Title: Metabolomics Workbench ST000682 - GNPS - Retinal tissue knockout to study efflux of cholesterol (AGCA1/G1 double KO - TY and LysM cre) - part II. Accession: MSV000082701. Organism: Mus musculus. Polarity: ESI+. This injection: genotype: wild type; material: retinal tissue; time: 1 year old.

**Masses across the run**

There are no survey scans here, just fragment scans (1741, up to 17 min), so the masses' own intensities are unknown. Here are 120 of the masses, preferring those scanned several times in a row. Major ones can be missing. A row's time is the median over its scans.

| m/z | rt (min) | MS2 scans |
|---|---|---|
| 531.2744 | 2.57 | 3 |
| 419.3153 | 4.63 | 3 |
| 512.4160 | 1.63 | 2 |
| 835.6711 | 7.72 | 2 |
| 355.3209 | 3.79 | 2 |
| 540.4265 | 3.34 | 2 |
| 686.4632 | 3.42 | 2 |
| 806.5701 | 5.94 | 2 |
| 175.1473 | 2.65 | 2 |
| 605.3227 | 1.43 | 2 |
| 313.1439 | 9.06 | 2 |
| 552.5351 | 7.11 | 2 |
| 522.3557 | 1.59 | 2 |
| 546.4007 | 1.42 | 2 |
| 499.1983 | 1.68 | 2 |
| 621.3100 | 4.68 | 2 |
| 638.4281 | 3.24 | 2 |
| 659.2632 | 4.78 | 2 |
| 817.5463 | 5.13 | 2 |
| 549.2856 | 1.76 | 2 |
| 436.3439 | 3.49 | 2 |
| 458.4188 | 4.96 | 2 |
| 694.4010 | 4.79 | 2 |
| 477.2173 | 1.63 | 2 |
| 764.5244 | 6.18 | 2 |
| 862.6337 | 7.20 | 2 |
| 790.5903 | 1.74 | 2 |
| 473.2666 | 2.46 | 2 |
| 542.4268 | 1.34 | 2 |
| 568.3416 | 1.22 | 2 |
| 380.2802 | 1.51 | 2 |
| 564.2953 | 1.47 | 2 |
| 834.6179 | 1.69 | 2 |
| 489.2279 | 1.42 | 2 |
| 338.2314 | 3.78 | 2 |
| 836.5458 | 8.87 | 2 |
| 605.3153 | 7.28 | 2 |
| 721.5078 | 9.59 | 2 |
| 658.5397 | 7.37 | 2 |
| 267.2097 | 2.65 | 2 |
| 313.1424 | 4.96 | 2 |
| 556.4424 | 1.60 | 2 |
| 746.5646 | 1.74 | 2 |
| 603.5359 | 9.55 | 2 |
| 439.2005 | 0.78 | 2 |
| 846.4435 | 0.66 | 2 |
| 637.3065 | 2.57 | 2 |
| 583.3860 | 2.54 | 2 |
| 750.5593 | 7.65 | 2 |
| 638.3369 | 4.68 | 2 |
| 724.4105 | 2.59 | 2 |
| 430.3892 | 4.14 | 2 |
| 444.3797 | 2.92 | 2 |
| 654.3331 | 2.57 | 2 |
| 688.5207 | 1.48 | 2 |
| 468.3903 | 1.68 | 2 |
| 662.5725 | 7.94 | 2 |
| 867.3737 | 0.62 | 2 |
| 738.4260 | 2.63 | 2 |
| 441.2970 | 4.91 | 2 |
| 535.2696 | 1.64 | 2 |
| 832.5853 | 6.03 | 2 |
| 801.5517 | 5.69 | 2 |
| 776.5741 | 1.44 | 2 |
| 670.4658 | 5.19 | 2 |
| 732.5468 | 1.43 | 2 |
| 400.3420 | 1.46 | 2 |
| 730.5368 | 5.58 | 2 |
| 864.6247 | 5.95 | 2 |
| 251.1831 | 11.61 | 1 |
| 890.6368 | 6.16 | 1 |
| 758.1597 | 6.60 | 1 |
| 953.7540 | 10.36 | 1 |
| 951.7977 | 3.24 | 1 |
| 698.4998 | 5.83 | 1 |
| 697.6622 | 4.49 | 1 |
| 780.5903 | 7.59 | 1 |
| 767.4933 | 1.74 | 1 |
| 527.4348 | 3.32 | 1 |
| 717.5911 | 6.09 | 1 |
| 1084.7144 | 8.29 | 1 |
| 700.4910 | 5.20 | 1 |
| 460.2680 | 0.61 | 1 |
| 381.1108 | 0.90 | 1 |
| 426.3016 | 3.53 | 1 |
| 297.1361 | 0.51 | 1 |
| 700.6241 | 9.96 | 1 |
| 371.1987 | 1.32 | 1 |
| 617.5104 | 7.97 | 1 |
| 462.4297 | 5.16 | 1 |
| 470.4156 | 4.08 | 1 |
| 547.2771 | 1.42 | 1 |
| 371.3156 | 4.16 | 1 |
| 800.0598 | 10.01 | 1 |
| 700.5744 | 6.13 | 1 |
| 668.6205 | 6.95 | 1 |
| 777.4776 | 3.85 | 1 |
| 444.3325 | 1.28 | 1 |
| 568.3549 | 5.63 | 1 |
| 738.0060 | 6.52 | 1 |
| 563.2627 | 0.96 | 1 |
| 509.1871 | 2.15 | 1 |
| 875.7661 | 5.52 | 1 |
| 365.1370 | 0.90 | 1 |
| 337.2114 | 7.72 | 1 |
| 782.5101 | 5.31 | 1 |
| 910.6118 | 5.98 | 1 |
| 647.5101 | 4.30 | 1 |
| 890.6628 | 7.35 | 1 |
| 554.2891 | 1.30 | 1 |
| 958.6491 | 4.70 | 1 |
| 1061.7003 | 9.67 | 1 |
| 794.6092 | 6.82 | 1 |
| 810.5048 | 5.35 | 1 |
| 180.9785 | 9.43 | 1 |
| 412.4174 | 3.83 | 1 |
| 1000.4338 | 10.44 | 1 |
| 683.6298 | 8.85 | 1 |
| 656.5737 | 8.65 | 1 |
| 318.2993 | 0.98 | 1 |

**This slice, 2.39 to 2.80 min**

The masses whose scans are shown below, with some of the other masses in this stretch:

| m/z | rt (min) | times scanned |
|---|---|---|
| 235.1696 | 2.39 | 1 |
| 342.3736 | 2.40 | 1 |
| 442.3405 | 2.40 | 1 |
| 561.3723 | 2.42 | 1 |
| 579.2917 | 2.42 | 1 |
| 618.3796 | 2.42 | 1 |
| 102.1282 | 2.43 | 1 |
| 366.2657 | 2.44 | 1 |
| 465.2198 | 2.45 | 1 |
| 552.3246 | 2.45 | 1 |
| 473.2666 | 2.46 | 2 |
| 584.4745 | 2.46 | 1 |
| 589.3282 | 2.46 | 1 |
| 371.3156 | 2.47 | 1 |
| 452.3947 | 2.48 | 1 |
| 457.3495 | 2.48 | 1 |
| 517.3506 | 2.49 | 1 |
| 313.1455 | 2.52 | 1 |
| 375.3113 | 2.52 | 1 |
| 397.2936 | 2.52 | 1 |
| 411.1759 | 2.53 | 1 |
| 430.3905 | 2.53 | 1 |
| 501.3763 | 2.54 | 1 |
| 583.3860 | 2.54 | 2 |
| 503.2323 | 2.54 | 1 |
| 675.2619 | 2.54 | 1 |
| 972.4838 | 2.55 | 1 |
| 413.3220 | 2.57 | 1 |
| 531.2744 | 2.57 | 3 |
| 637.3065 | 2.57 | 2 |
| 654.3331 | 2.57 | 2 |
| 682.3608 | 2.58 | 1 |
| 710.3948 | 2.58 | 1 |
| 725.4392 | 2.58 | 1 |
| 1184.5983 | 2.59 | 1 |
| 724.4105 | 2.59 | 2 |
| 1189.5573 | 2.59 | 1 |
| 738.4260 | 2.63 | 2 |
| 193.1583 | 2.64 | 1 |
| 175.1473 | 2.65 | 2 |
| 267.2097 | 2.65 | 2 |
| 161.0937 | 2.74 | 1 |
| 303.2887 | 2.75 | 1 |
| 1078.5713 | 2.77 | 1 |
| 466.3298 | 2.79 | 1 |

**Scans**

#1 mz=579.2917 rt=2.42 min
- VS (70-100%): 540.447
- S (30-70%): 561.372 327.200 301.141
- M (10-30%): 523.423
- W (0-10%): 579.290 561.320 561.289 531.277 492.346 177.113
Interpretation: Ion formula probably C32H44NaO8+. Another ion of the same compound would help confirm this. Some main peaks are unassigned, so the spectrum may be mixed.

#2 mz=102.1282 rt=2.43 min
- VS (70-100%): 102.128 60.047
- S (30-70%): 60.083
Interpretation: Ion formula probably C6H16N+. Some main peaks are unassigned, so the spectrum may be mixed.

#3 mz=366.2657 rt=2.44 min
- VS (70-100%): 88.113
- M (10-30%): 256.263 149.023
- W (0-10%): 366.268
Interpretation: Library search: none. Candidate ion formulas, none certain: C21H36NO4+ 0.54. Assuming C21H36NO4+: fragment formulas: 149.023 C8H5O3+, 88.113 C5H14N+.

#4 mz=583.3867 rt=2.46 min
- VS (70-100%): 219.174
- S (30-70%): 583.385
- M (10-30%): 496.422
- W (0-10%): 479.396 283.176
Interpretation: Ion formula probably C33H51N4O5+.
Fragment ions:
- m/z 583.385 C33H51N4O5+ precursor
- m/z 283.176 C13H23N4O3+
- m/z 219.174 C15H23O+
Candidates for C33H47N3O5 [M+NH4]+, with the chance of each:
- CC(C)(C)c1cc(Cn2c(=O)[nH]c(=O)n(Cc3cc(C(C)(C)C)c(O)c(C(C)(C)C)c3)c2=O)cc(C(C)(C)C)c1O, p=0.46
- something else, p=0.54

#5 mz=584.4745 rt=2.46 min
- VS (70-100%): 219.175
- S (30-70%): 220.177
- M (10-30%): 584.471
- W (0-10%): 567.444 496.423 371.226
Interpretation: Ion C30H66NO9+, likely [M+NH4]+ of C30H62O9; structure open. A better scan would help confirm this.
Fragment ions:
- m/z 584.471 C30H66NO9+ precursor
- m/z 219.175 C15H23O+
Candidates for C30H62O9 [M+NH4]+, with the chance of each:
- CCCCCCCCCCCCCCOCCOCCOCCOCCOCCOCCOCCOCCO, p=0.31
- CCCCCCCCCCCCC(C)OCCOCCOCCOCCOCCOCCOCCOCCO (in silico), p=0.03
- something else, p=0.66

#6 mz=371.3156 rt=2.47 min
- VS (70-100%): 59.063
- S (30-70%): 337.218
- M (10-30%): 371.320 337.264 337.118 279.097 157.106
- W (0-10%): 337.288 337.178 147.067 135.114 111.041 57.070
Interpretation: Ion formula probably C22H43O4+. Another ion of the same compound would help confirm this. Some main peaks are unassigned, so the spectrum may be mixed.

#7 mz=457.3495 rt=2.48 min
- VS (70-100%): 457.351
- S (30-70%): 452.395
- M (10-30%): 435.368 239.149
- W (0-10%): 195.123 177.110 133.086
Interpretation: Ion C24H50NaO6+, likely [M+Na]+ of C24H50O6; structure open.

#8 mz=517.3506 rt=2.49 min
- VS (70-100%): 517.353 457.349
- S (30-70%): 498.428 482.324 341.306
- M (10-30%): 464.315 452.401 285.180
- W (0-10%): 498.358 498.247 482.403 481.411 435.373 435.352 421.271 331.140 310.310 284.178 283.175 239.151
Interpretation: Composition C26H54KO7+; not identified further. Another ion of the same compound would help confirm this.

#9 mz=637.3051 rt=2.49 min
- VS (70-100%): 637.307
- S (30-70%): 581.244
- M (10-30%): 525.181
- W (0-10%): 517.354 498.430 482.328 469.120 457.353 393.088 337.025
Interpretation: Ion formula probably C33H51O8P2+. Another ion of the same compound would help confirm this.
Fragment ions:
- m/z 637.307 C33H51O8P2+ precursor
- m/z 581.244 C29H43O8P2+ loss of C4H8
- m/z 525.181 C25H35O8P2+
- m/z 469.120 C21H27O8P2+
- m/z 393.088 C15H23O8P2+

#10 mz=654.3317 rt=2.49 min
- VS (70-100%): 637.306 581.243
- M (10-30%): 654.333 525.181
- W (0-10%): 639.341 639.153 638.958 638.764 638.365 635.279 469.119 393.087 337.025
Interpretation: [M+NH4]+ of C33H50O8P2; best candidate, uncertain: CC(C)(C)c1ccc(OP2(=O)OCC3(CO2)COP(=O)(Oc2ccc(C(C)(C)C)cc2C(C)(C)C)OC3)c(C(C)(C)C)c1.
Fragment ions:
- m/z 654.333 C33H54NO8P2+ precursor
- m/z 637.306 C33H51O8P2+ loss of NH3
- m/z 581.243 C29H43O8P2+ loss of C4H11N
- m/z 525.181 C25H35O8P2+
- m/z 469.119 C21H27O8P2+
- m/z 393.087 C15H23O8P2+
Candidates for C33H50O8P2 [M+NH4]+, with the chance of each:
- CC(C)(C)c1ccc(OP2(=O)OCC3(CO2)COP(=O)(Oc2ccc(C(C)(C)C)cc2C(C)(C)C)OC3)c(C(C)(C)C)c1, p=0.63
- something else, p=0.37

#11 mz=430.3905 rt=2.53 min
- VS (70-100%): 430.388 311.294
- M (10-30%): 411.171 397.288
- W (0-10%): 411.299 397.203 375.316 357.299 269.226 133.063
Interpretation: Ion formula probably C25H52NO4+.
Fragment ions:
- m/z 430.388 C25H52NO4+ precursor
- m/z 357.299 C21H41O4+ loss of C4H11N
- m/z 311.294 C20H39O2+

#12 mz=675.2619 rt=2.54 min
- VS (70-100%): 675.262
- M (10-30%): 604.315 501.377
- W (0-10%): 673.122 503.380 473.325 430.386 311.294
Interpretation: Appears at about the same time as scan 10, and the two masses fit one molecule, C33H50O8P2, as [M+NH4]+ there and [M+K]+ here. The ion is then C33H50KO8P2+.

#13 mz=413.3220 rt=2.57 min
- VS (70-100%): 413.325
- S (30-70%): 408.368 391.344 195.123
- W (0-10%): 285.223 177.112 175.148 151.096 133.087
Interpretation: Composition C22H46NaO5+; not identified further. Another ion of the same compound would help confirm this.

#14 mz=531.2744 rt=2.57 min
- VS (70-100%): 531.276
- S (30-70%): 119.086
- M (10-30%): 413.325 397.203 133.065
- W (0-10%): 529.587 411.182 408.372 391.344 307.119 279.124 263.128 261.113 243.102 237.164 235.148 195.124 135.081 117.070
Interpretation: Ion formula probably C33H39O6+. Another ion of the same compound would help confirm this.
Fragment ions:
- m/z 531.276 C33H39O6+ precursor
- m/z 411.182 C24H27O6+
- m/z 397.203 C24H29O5+
- m/z 307.119 C16H19O6+
- m/z 263.128 C15H19O4+
- m/z 243.102 C15H15O3+
- m/z 235.148 C18H19+
- m/z 133.065 C9H9O+
- m/z 119.086 C9H11+

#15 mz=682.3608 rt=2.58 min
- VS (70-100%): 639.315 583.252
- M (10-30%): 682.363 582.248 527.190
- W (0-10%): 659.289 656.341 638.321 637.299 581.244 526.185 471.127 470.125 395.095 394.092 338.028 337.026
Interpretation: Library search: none. Candidate ion formulas, none certain: C38H52NO10+ 0.14.

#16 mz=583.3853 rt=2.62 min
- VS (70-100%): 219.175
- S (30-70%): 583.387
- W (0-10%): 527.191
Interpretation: Ion formula probably C33H51N4O5+.
Fragment ions:
- m/z 583.387 C33H51N4O5+ precursor
- m/z 219.175 C15H23O+
Candidates for C33H47N3O5 [M+NH4]+, with the chance of each:
- CC(C)(C)c1cc(Cn2c(=O)[nH]c(=O)n(Cc3cc(C(C)(C)C)c(O)c(C(C)(C)C)c3)c2=O)cc(C(C)(C)C)c1O, p=0.46
- something else, p=0.54

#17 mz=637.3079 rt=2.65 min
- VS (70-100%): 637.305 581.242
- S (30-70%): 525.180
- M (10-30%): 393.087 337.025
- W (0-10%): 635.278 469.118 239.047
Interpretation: Elutes with scan 10, and the two masses fit one molecule, C33H50O8P2, as [M+NH4]+ there and [M+H]+ here. The ion is then C33H51O8P2+.
Fragment ions:
- m/z 637.305 C33H51O8P2+ precursor
- m/z 581.242 C29H43O8P2+ loss of C4H8
- m/z 525.180 C25H35O8P2+
- m/z 469.118 C21H27O8P2+
- m/z 393.087 C15H23O8P2+

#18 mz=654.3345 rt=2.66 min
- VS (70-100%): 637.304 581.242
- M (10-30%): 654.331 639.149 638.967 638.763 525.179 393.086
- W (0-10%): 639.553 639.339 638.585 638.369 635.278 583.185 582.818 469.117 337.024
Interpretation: [M+NH4]+ of C33H50O8P2; best candidate, uncertain: CC(C)(C)c1ccc(OP2(=O)OCC3(CO2)COP(=O)(Oc2ccc(C(C)(C)C)cc2C(C)(C)C)OC3)c(C(C)(C)C)c1.
Fragment ions:
- m/z 654.331 C33H54NO8P2+ precursor
- m/z 637.304 C33H51O8P2+ loss of NH3
- m/z 581.242 C29H43O8P2+ loss of C4H11N
- m/z 525.179 C25H35O8P2+
- m/z 469.117 C21H27O8P2+
- m/z 393.086 C15H23O8P2+
Candidates for C33H50O8P2 [M+NH4]+, with the chance of each:
- CC(C)(C)c1ccc(OP2(=O)OCC3(CO2)COP(=O)(Oc2ccc(C(C)(C)C)cc2C(C)(C)C)OC3)c(C(C)(C)C)c1, p=0.62
- something else, p=0.38

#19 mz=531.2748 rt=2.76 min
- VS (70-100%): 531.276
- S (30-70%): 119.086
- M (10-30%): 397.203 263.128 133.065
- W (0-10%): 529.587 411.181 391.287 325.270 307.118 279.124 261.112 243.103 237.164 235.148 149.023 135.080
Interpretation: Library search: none. Candidate ion formulas, none certain: C33H39O6+ 0.34. Low-mass fragments fit 119.086 C9H11+.

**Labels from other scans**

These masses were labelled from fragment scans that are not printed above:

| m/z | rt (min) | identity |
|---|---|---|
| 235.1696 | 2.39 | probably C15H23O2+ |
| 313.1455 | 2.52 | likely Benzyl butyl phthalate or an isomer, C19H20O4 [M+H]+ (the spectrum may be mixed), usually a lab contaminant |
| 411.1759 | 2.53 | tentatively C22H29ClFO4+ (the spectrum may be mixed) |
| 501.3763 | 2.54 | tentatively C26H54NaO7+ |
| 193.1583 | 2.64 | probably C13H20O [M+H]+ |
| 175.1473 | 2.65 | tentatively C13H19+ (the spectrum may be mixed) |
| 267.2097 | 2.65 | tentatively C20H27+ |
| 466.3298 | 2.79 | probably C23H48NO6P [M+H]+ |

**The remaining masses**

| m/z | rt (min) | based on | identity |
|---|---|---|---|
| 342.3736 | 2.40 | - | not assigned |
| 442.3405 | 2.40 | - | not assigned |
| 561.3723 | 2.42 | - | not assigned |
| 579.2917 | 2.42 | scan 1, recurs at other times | tentatively C32H44NaO8+ (the spectrum may be mixed) (perhaps background, or a peak's tail) |
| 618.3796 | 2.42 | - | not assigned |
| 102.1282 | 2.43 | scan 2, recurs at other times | tentatively C6H16N+ (the spectrum may be mixed) (perhaps background, or a peak's tail) |
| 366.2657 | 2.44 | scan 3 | not assigned |
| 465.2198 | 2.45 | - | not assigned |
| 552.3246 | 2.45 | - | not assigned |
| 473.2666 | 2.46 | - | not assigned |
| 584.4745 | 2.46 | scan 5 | probably C30H62O9 [M+NH4]+, in a PEG-type series, so probably a contaminant |
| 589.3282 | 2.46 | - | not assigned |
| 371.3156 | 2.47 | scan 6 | tentatively C22H43O4+ (the spectrum may be mixed) |
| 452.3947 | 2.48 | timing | probably [M+NH4]+ of the molecule that gives 457.3495 (C24H50O6) |
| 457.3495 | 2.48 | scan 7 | probably C24H50O6 [M+Na]+ |
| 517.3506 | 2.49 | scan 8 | probably C26H54KO7+ |
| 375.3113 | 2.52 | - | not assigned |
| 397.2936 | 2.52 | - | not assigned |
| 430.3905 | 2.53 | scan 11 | tentatively C25H52NO4+ |
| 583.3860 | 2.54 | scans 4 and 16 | tentatively C33H51N4O5+ |
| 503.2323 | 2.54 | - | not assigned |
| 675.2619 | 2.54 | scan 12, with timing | probably [M+K]+ of the molecule that gives 654.3331 (C33H50O8P2), usually a lab contaminant |
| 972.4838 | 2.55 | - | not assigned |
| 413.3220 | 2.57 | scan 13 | probably C22H46NaO5+ |
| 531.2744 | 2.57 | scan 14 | tentatively C33H39O6+ |
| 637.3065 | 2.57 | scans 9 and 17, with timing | probably [M+H]+ of the molecule that gives 654.3331 (C33H50O8P2), usually a lab contaminant |
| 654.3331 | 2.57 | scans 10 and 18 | tentatively CC(C)(C)c1ccc(OP2(=O)OCC3(CO2)COP(=O)(Oc2ccc(C(C)(C)C)cc2C(C)(C)C)OC3)c(C(C)(C)C)c1, C33H50O8P2 [M+NH4]+, usually a lab contaminant |
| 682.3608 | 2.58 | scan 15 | not assigned |
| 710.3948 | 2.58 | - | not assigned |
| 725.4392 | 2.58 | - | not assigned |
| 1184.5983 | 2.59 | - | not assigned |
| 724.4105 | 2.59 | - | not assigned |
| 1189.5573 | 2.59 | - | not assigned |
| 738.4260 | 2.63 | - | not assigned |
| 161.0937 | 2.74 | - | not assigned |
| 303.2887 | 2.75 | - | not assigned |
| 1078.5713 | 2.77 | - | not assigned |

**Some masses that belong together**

- At 2.48 min, 2 masses probably come from one molecule, C24H50O6: 457.3495 [M+Na]+ and 452.3947 [M+NH4]+.
- At 2.57 min, 3 masses probably come from one molecule, tentatively CC(C)(C)c1ccc(OP2(=O)OCC3(CO2)COP(=O)(Oc2ccc(C(C)(C)C)cc2C(C)(C)C)OC3)c(C(C)(C)C)c1 (C33H50O8P2), usually a lab contaminant: 654.3331 [M+NH4]+, 637.3065 [M+H]+ and 675.2619 [M+K]+.